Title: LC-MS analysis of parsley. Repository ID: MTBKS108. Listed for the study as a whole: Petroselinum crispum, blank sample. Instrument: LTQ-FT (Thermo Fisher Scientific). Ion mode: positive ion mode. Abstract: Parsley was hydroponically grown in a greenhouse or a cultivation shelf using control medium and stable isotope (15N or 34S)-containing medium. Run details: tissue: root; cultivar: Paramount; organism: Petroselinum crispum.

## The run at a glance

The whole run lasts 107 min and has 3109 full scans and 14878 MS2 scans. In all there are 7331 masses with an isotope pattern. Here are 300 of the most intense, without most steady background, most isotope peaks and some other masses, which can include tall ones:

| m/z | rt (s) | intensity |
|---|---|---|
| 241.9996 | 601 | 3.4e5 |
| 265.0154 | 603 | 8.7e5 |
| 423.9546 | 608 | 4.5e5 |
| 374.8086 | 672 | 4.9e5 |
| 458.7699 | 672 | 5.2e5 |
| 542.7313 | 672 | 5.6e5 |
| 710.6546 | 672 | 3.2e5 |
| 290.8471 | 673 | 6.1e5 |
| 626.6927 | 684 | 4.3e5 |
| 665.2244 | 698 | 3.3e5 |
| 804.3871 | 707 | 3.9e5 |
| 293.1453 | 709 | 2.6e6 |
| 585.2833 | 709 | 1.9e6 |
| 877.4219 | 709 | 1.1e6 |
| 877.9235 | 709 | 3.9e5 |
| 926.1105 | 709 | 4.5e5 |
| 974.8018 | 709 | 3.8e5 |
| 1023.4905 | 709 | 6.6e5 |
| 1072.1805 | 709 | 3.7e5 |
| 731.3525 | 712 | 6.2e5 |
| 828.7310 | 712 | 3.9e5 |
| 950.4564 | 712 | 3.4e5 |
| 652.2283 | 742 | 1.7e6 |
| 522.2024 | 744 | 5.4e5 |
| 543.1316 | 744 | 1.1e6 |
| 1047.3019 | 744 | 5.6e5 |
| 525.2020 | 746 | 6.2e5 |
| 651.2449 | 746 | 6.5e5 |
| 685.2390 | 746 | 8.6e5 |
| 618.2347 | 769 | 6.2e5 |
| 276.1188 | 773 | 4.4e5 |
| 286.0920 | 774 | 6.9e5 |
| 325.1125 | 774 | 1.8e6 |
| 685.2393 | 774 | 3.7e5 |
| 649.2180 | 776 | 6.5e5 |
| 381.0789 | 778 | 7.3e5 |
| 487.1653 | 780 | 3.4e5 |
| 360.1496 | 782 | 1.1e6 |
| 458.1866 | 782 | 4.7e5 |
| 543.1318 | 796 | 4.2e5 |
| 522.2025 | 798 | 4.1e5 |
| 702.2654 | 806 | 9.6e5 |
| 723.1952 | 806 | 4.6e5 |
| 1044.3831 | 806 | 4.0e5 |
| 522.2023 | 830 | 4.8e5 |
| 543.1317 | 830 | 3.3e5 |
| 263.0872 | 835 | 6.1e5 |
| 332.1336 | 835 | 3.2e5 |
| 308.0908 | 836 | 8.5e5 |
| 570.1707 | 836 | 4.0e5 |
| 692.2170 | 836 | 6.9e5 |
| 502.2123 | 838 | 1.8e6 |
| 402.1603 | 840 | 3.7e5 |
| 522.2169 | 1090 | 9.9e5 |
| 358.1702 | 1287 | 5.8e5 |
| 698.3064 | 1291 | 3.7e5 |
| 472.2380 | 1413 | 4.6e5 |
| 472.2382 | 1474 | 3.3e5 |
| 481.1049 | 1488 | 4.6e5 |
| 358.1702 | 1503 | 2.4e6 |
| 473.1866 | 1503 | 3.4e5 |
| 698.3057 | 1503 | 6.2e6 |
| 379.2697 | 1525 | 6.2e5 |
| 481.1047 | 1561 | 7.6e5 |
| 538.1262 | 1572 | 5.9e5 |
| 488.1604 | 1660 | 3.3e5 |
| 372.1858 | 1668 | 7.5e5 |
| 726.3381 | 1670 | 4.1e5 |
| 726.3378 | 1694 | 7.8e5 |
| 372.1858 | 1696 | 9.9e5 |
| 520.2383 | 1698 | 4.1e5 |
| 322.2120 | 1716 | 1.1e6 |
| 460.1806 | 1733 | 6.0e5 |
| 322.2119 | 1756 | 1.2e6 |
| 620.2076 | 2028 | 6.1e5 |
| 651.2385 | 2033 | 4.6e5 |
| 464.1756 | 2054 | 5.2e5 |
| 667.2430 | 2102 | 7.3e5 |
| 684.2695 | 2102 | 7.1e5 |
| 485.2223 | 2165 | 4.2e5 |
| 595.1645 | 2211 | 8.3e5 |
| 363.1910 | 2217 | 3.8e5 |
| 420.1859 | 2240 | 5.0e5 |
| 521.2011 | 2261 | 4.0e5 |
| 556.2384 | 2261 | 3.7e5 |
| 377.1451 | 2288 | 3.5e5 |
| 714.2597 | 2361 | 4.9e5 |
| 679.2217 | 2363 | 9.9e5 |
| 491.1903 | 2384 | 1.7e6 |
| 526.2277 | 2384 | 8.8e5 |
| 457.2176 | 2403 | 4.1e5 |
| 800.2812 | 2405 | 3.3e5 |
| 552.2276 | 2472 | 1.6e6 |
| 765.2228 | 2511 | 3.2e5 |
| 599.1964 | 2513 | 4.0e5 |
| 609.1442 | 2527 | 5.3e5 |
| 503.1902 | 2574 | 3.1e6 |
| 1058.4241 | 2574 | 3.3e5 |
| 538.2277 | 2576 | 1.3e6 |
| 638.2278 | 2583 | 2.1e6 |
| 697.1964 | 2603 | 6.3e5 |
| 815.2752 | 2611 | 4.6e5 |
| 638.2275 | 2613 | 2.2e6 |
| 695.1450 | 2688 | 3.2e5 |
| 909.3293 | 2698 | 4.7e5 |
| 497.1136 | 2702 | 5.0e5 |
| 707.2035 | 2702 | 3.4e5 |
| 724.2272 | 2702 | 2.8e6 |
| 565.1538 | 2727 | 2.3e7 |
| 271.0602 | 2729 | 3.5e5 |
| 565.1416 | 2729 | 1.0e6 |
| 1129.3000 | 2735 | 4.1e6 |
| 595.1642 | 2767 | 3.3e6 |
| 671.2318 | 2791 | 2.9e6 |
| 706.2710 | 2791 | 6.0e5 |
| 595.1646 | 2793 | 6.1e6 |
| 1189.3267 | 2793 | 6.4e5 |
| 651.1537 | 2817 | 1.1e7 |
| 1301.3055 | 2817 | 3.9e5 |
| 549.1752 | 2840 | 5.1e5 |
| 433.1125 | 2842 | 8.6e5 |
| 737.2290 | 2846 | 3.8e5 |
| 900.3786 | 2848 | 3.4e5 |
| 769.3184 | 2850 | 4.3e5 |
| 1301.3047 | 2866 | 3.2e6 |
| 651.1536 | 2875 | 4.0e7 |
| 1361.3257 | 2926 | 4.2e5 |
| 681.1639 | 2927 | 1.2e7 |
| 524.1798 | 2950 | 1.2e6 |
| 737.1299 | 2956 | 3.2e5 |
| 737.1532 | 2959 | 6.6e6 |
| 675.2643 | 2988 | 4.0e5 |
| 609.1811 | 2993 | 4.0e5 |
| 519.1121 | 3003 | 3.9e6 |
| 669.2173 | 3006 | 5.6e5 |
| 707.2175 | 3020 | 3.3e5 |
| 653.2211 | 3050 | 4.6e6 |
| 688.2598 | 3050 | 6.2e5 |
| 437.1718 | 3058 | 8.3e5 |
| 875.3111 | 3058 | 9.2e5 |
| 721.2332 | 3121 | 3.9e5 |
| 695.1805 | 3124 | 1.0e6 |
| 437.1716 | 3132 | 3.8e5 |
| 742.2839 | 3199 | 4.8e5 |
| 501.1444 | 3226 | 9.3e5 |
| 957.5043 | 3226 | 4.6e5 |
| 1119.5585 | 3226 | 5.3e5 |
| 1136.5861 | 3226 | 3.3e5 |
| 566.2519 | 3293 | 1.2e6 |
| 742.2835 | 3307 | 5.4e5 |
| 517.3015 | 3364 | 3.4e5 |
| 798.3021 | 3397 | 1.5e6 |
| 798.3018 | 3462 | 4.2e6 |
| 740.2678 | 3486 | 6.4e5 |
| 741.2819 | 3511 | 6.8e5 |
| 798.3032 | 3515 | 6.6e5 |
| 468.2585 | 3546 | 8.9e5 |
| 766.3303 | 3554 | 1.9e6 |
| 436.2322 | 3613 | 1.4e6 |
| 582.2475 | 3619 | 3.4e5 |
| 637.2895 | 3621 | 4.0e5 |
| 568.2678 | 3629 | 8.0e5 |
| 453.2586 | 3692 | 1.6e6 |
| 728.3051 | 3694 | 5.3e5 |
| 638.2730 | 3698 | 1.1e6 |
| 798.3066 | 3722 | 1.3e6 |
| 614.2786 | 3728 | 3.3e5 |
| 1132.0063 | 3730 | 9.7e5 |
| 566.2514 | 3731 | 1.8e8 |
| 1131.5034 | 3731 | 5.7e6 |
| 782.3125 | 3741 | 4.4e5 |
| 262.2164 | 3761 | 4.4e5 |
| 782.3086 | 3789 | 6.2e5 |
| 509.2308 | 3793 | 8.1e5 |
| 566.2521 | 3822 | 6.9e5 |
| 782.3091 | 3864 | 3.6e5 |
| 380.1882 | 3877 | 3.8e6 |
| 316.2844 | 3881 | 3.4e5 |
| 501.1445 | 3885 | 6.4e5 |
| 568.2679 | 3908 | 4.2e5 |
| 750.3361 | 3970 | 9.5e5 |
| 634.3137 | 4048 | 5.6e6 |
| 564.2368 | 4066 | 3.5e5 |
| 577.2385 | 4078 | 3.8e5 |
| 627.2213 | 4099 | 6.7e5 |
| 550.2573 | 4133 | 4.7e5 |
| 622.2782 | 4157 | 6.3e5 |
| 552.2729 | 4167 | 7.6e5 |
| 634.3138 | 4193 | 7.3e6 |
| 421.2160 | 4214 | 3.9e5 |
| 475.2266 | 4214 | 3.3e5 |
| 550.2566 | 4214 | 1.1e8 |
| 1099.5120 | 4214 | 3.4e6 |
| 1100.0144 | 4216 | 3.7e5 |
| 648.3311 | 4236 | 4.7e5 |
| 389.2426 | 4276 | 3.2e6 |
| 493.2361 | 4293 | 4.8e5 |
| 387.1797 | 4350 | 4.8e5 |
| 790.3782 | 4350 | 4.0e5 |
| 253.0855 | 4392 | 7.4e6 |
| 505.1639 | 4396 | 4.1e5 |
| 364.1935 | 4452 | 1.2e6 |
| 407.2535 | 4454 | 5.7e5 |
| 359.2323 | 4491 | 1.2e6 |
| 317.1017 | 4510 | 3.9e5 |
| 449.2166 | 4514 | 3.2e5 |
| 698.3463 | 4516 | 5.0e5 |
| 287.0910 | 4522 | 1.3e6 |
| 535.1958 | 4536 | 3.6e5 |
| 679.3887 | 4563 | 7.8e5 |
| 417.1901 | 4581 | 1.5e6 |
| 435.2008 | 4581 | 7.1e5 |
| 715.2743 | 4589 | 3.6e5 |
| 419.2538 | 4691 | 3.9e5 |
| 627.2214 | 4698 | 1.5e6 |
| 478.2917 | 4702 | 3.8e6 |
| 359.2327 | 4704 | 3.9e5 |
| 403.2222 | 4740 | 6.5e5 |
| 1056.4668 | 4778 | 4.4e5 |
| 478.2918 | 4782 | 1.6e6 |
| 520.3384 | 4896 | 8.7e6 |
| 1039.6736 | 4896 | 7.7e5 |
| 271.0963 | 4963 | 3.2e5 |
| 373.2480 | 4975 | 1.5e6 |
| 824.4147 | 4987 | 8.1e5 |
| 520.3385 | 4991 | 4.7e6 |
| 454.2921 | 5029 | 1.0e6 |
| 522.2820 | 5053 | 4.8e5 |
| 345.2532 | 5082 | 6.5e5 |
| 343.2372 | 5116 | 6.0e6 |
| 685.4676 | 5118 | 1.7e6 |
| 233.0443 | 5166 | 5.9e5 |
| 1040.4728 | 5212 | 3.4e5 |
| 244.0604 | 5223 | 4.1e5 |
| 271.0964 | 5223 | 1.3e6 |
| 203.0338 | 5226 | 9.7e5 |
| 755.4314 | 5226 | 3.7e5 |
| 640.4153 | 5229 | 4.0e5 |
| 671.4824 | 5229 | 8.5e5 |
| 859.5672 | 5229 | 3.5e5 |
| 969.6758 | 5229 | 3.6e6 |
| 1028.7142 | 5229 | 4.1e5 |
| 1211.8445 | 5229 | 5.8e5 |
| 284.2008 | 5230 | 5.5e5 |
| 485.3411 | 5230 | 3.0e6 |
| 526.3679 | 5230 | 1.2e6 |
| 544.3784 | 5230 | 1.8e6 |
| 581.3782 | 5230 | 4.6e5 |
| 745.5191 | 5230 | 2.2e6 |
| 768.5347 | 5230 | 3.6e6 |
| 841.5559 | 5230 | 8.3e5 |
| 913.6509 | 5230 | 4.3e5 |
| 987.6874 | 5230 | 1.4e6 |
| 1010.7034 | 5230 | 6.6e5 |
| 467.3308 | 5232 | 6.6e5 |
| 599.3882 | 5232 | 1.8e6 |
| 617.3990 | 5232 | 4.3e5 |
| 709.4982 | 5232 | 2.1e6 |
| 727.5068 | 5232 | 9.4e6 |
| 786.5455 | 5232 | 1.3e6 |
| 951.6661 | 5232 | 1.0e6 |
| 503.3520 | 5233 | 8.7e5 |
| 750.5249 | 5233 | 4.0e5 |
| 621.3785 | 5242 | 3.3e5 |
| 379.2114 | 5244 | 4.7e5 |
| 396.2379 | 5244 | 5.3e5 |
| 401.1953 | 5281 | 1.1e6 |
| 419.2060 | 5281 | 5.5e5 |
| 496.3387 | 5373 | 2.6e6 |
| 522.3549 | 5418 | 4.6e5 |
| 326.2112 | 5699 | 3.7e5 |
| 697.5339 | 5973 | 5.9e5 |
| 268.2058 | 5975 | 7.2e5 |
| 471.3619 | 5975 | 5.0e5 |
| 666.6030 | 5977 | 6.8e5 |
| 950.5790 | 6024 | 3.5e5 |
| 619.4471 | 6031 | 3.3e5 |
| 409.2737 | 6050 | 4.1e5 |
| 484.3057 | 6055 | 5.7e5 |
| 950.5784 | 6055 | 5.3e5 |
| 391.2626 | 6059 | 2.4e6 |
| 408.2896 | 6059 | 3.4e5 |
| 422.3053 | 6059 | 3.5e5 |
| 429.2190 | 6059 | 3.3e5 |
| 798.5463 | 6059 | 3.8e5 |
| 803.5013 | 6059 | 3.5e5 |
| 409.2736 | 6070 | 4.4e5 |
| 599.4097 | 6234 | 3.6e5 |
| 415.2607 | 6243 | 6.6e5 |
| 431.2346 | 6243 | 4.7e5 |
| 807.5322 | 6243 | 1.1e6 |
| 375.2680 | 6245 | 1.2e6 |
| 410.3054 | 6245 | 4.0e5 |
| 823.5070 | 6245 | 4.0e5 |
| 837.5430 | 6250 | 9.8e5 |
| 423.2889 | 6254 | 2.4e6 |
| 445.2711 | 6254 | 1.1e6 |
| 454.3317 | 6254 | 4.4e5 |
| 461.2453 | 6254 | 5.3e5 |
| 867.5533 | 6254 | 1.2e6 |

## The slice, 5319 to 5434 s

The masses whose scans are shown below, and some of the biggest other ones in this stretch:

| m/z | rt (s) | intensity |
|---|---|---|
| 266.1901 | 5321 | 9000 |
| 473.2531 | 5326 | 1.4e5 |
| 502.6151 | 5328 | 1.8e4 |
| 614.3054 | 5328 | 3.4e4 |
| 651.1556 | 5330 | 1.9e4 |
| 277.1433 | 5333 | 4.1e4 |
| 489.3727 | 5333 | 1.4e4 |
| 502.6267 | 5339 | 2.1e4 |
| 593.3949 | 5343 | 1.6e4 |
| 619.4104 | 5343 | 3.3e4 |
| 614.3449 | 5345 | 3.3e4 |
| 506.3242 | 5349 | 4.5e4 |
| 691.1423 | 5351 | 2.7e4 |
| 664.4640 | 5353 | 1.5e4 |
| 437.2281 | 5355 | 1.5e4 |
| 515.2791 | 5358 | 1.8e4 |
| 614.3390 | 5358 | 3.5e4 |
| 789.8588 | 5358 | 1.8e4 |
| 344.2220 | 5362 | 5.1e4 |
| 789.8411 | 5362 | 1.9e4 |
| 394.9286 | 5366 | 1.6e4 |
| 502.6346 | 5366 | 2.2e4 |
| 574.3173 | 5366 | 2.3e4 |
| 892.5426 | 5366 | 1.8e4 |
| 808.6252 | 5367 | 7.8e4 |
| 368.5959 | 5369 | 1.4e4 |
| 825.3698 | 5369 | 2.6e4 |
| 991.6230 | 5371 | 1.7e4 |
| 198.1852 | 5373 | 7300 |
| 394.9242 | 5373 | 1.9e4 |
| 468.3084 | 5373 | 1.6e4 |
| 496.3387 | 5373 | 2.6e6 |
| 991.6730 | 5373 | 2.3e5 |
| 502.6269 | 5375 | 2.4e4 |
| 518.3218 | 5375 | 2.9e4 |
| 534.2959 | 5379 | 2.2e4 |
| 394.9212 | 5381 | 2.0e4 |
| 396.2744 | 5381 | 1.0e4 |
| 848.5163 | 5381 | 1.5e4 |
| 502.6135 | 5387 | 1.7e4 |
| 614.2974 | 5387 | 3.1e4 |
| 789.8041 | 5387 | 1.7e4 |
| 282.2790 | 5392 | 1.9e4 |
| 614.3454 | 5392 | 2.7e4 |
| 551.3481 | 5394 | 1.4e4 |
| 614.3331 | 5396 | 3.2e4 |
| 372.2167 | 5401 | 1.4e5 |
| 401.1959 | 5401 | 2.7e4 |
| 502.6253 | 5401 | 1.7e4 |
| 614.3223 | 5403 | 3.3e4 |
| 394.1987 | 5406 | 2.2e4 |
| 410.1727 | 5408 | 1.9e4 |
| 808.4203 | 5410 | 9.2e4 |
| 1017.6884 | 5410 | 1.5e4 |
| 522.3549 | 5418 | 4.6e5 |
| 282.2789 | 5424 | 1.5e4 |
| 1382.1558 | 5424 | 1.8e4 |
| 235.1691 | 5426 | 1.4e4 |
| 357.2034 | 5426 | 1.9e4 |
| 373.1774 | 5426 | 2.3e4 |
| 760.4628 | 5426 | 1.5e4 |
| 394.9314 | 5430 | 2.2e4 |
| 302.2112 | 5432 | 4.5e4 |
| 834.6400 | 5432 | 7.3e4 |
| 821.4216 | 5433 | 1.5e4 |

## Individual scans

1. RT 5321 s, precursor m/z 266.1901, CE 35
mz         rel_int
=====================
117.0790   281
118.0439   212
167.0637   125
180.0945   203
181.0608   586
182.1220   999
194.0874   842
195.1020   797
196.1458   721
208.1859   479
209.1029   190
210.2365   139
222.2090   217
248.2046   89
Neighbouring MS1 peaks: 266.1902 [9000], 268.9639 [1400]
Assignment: Best ion formula, uncertain: C19H24N+. Another ion of the same compound would help confirm this. Some main peaks are unassigned, so the spectrum may be mixed.

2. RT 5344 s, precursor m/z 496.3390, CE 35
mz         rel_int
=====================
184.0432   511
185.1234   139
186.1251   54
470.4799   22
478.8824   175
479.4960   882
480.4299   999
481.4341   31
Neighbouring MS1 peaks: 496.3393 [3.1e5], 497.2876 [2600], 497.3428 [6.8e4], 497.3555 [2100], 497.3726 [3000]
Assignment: Best ion formula, uncertain: C24H51NO7P+. Some main peaks are unassigned, so the spectrum may be mixed.

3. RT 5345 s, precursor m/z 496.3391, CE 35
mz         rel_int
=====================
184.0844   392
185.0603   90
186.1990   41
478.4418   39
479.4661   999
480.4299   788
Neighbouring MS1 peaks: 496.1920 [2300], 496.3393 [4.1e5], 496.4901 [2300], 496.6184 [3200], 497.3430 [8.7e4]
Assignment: Best ion formula, uncertain: C24H51NO7P+. This scan alone may not settle the call. Some main peaks are unassigned, so the spectrum may be mixed.

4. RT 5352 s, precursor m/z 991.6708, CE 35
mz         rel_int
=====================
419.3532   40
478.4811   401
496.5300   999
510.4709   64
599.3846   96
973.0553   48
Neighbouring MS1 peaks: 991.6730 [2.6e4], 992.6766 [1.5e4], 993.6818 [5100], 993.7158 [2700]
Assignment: Best ion formula, uncertain: C48H101N2O14P2+. Another ion of the same compound would help confirm this.

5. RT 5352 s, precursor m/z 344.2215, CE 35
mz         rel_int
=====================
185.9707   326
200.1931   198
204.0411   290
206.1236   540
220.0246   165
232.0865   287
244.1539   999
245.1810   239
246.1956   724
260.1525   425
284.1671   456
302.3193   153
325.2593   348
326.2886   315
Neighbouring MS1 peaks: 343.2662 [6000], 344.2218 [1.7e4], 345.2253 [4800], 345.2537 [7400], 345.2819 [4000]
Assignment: Best ion formula, uncertain: C21H30NO3+. This scan alone may not settle the call. Some main peaks are unassigned, so the spectrum may be mixed.

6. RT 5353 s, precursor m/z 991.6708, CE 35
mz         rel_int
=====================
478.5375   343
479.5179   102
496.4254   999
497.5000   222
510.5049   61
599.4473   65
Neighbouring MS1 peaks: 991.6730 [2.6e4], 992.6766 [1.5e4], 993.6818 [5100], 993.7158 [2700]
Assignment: A weak lead: LPC 16:0, C24H50NO7P, [2M+H]+. Another ion of the same compound would help confirm this.
Annotated peaks:
- m/z 599.4473 C29H63N2O10+
- m/z 510.5049 C36H64N+
- m/z 479.5179 C33H67O+

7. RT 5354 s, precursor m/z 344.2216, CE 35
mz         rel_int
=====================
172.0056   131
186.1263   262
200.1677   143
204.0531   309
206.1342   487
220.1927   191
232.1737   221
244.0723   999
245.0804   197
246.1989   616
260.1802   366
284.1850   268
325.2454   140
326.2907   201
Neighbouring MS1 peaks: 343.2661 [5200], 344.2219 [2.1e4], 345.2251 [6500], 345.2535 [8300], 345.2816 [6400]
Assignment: Best ion formula, uncertain: C21H30NO3+. Some main peaks are unassigned, so the spectrum may be mixed.

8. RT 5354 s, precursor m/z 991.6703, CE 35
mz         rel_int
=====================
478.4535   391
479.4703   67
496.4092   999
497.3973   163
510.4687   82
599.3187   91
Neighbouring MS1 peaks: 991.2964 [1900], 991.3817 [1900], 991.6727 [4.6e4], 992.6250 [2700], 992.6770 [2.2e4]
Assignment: A weak lead: LPC 16:0, C24H50NO7P, [2M+H]+. Another ion of the same compound would help confirm this.
Annotated peaks:
- m/z 510.4687 C35H60NO+

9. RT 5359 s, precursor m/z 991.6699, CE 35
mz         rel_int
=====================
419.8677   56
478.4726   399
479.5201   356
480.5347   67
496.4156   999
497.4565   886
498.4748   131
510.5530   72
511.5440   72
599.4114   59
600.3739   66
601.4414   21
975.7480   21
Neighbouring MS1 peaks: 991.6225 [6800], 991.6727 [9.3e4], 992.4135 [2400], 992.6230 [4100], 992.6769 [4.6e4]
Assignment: Best ion formula, uncertain: C48H101N2O14P2+. Another ion of the same compound would help confirm this.
Annotated peaks:
- m/z 599.4114 C28H59N2O11+
- m/z 511.5440 C34H71O2+
- m/z 497.4565 C31H61O4+
- m/z 496.4156 C33H54NO2+
- m/z 479.5201 C33H67O+

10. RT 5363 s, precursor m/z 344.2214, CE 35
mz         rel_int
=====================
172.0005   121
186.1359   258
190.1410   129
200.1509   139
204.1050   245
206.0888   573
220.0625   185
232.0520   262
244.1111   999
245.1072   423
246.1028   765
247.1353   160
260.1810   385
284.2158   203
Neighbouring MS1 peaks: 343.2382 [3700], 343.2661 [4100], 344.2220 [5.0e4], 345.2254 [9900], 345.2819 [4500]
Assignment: Best ion formula, uncertain: C21H30NO3+. This scan alone may not settle the call. Some main peaks are unassigned, so the spectrum may be mixed.

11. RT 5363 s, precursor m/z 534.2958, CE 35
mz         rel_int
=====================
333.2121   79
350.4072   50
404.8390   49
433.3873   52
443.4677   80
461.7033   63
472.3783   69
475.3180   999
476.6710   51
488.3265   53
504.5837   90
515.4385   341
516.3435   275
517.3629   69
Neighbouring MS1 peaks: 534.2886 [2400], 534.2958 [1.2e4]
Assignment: This mass peaks at the same time as that of scan 2, and the two masses fit one molecule, C24H50NO7P, as [M+H]+ there and [M+K]+ here. That would make the ion C24H50KNO7P+.

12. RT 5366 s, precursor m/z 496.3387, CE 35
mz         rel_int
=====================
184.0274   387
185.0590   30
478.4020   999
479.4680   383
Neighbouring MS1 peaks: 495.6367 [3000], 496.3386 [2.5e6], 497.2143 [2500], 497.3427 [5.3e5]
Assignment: Best ion formula, uncertain: C24H51NO7P+. This scan alone may not settle the call. Some main peaks are unassigned, so the spectrum may be mixed.

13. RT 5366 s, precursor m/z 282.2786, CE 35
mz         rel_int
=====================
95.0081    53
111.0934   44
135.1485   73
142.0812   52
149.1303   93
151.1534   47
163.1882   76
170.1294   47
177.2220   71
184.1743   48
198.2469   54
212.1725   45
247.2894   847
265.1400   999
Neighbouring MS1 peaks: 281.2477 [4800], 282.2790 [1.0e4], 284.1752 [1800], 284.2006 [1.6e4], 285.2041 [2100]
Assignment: Best ion formula, uncertain: C18H36NO+. This scan alone may not settle the call. Some main peaks are unassigned, so the spectrum may be mixed.

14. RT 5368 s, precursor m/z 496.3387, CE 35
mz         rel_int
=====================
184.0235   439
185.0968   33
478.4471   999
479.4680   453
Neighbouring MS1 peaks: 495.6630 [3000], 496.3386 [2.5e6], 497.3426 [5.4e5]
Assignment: Best ion formula, uncertain: C24H51NO7P+. This scan alone may not settle the call. Some main peaks are unassigned, so the spectrum may be mixed.

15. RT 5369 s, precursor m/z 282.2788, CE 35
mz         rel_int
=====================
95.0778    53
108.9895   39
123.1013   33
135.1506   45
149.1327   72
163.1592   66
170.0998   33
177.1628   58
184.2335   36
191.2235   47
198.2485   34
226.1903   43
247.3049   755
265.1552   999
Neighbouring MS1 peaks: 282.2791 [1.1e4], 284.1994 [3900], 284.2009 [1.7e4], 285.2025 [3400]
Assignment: Best ion formula, uncertain: C18H36NO+. Some main peaks are unassigned, so the spectrum may be mixed.

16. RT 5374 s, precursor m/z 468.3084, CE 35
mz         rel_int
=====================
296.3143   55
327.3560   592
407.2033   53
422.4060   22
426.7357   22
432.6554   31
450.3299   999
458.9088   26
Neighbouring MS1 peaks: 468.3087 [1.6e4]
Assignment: Best ion formula, uncertain: C22H47NO7P+. Some main peaks are unassigned, so the spectrum may be mixed.

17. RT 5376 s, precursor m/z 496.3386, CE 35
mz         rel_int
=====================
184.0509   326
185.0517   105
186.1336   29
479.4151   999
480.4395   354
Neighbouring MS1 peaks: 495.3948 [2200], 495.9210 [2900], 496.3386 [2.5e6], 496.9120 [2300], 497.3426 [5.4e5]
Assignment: Best ion formula, uncertain: C24H51NO7P+. This scan alone may not settle the call. Some main peaks are unassigned, so the spectrum may be mixed.

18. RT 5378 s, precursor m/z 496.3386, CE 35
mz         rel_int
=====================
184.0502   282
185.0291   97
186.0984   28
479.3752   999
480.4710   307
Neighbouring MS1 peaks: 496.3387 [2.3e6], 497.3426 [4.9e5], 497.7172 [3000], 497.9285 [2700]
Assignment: Best ion formula, uncertain: C24H51NO7P+. This scan alone may not settle the call. Some main peaks are unassigned, so the spectrum may be mixed.

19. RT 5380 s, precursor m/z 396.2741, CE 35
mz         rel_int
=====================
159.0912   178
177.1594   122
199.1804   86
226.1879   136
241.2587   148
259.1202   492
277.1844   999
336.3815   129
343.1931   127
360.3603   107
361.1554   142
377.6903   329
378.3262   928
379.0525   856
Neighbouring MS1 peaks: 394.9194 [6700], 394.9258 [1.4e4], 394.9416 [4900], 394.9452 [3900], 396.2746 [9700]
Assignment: Best ion formula, uncertain: C22H38NO5+. Some main peaks are unassigned, so the spectrum may be mixed.

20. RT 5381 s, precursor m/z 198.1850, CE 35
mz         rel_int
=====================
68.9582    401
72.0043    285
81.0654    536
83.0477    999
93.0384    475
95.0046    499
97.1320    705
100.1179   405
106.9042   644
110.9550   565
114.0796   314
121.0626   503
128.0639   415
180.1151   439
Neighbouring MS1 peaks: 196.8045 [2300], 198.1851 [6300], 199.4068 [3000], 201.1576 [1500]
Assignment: Best ion formula, uncertain: C12H24NO+. Some main peaks are unassigned, so the spectrum may be mixed.

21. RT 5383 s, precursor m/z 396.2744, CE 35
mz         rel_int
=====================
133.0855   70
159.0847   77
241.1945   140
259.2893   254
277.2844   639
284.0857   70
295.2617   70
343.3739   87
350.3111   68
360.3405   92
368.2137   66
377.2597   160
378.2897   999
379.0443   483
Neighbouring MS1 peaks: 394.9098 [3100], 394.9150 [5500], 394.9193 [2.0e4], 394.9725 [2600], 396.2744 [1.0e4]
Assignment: Best ion formula, uncertain: C22H38NO5+. Some main peaks are unassigned, so the spectrum may be mixed.

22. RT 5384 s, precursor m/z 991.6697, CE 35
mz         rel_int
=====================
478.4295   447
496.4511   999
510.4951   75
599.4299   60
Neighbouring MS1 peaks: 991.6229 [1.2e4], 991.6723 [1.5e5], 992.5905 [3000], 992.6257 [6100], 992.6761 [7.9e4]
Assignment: A weak lead: LPC 16:0, C24H50NO7P, [2M+H]+. Another ion of the same compound would help confirm this.
Annotated peaks:
- m/z 496.4511 C34H58NO+

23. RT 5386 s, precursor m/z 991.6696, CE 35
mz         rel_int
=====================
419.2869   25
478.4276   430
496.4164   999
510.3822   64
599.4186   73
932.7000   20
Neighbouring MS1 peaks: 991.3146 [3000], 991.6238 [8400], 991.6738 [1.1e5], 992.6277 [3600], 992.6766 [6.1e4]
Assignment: Best ion formula, uncertain: C48H101N2O14P2+. Another ion of the same compound would help confirm this.
Annotated peaks:
- m/z 599.4186 C30H65O7P2+
- m/z 510.3822 C26H58NO4P2+
- m/z 496.4164 C33H54NO2+

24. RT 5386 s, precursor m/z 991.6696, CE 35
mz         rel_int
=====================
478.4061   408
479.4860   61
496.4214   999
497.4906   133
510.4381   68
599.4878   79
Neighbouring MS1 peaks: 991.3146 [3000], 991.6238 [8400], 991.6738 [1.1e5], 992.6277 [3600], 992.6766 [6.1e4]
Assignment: Best ion formula, uncertain: C48H101N2O14P2+. Another ion of the same compound would help confirm this.
Annotated peaks:
- m/z 599.4878 C35H67O7+

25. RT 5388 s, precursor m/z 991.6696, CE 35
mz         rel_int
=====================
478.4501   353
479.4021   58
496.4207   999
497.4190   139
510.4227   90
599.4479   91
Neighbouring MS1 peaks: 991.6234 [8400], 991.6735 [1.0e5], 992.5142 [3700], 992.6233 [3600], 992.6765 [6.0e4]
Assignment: Best ion formula, uncertain: C48H101N2O14P2+. Another ion of the same compound would help confirm this.
Annotated peaks:
- m/z 599.4479 C29H63N2O10+
- m/z 497.4190 C30H57O5+

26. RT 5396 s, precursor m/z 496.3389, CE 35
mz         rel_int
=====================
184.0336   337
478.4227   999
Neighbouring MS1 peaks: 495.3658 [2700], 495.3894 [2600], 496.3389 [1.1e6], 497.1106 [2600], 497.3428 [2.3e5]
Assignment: Best ion formula, uncertain: C24H51NO7P+. This scan alone may not settle the call. Some main peaks are unassigned, so the spectrum may be mixed.

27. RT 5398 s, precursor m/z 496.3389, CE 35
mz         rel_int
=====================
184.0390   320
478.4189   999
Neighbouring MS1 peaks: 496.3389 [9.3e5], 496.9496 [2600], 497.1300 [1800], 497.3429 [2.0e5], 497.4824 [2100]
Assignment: Best ion formula, uncertain: C24H51NO7P+. This scan alone may not settle the call. Some main peaks are unassigned, so the spectrum may be mixed.

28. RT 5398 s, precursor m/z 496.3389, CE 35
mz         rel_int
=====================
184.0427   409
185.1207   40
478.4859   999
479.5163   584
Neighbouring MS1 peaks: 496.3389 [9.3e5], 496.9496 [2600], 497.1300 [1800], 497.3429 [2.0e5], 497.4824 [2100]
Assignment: Best ion formula, uncertain: C24H51NO7P+. This scan alone may not settle the call. Some main peaks are unassigned, so the spectrum may be mixed.

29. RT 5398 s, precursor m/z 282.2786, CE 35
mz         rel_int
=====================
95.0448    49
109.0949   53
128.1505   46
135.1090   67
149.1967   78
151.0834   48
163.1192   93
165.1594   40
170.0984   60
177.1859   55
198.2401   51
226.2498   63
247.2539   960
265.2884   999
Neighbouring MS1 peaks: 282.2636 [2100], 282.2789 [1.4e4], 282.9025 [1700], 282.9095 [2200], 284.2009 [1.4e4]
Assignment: Best ion formula, uncertain: C18H36NO+. This scan alone may not settle the call. Some main peaks are unassigned, so the spectrum may be mixed.

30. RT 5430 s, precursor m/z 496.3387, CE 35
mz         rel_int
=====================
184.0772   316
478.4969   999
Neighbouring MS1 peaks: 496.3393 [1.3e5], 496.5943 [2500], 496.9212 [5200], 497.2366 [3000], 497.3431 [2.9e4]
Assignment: Best ion formula, uncertain: C24H51NO7P+. Some main peaks are unassigned, so the spectrum may be mixed.

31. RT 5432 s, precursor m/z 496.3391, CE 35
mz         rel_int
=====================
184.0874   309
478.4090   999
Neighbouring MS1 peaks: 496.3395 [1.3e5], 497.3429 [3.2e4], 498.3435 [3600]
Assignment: Best ion formula, uncertain: C24H51NO7P+. This scan alone may not settle the call. Some main peaks are unassigned, so the spectrum may be mixed.

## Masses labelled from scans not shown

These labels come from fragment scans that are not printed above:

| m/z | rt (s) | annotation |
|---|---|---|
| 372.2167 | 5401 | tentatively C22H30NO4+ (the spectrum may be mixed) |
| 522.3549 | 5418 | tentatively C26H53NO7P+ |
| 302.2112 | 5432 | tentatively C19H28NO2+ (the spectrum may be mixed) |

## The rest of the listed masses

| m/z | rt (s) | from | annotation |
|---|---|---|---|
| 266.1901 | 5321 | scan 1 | tentatively C19H24N+ (the spectrum may be mixed) |
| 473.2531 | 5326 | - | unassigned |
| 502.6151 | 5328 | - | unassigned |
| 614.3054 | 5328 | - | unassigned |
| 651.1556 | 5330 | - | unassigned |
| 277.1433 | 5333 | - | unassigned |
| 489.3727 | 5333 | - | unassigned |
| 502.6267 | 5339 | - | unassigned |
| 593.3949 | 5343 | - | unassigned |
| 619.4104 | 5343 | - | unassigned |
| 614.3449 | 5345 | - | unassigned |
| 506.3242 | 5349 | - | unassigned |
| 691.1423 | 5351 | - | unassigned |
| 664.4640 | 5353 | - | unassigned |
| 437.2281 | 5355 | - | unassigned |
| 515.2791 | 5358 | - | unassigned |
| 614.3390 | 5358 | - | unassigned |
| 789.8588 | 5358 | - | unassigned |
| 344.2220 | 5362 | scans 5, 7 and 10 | tentatively C21H30NO3+ (the spectrum may be mixed) |
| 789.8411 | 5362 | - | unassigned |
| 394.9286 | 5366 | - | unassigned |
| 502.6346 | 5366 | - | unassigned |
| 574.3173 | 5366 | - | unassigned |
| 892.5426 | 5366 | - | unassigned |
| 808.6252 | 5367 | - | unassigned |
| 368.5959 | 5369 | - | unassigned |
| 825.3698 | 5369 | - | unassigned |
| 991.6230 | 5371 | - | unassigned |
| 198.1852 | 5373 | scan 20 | tentatively C12H24NO+ (the spectrum may be mixed) |
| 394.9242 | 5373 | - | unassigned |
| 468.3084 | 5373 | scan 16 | tentatively C22H47NO7P+ (the spectrum may be mixed) |
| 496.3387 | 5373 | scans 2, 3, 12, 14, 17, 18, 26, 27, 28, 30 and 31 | tentatively C24H51NO7P+ (the spectrum may be mixed), which with 518.3218 and 534.2959 fits [M+H]+ of C24H50NO7P |
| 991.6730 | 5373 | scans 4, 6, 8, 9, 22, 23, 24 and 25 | tentatively LPC 16:0, C24H50NO7P [2M+H]+ |
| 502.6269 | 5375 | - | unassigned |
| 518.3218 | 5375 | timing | probably [M+Na]+ of the molecule that gives 496.3387 (tentatively C24H50NO7P) |
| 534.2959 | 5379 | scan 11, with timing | probably [M+K]+ of the molecule that gives 496.3387 (tentatively C24H50NO7P) |
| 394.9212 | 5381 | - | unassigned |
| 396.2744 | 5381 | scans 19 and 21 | tentatively C22H38NO5+ (the spectrum may be mixed) |
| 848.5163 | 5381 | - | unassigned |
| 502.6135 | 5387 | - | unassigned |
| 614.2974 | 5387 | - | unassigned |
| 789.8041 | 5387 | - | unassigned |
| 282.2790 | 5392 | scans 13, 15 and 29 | tentatively C18H36NO+ (the spectrum may be mixed) |
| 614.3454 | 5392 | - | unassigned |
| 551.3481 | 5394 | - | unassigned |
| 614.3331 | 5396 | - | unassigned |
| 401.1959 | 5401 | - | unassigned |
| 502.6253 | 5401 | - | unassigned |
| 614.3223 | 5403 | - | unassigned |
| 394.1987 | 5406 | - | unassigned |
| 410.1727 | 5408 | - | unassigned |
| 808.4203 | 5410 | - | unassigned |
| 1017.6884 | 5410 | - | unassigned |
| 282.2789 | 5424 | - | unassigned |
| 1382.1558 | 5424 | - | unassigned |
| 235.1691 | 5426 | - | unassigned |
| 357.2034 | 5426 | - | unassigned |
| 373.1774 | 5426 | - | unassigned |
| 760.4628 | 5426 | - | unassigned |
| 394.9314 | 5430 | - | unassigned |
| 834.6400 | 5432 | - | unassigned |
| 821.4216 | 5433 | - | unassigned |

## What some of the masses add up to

- At 5373 s, 3 masses probably come from one molecule, C24H50NO7P: 496.3387 [M+H]+, 518.3218 [M+Na]+ and 534.2959 [M+K]+.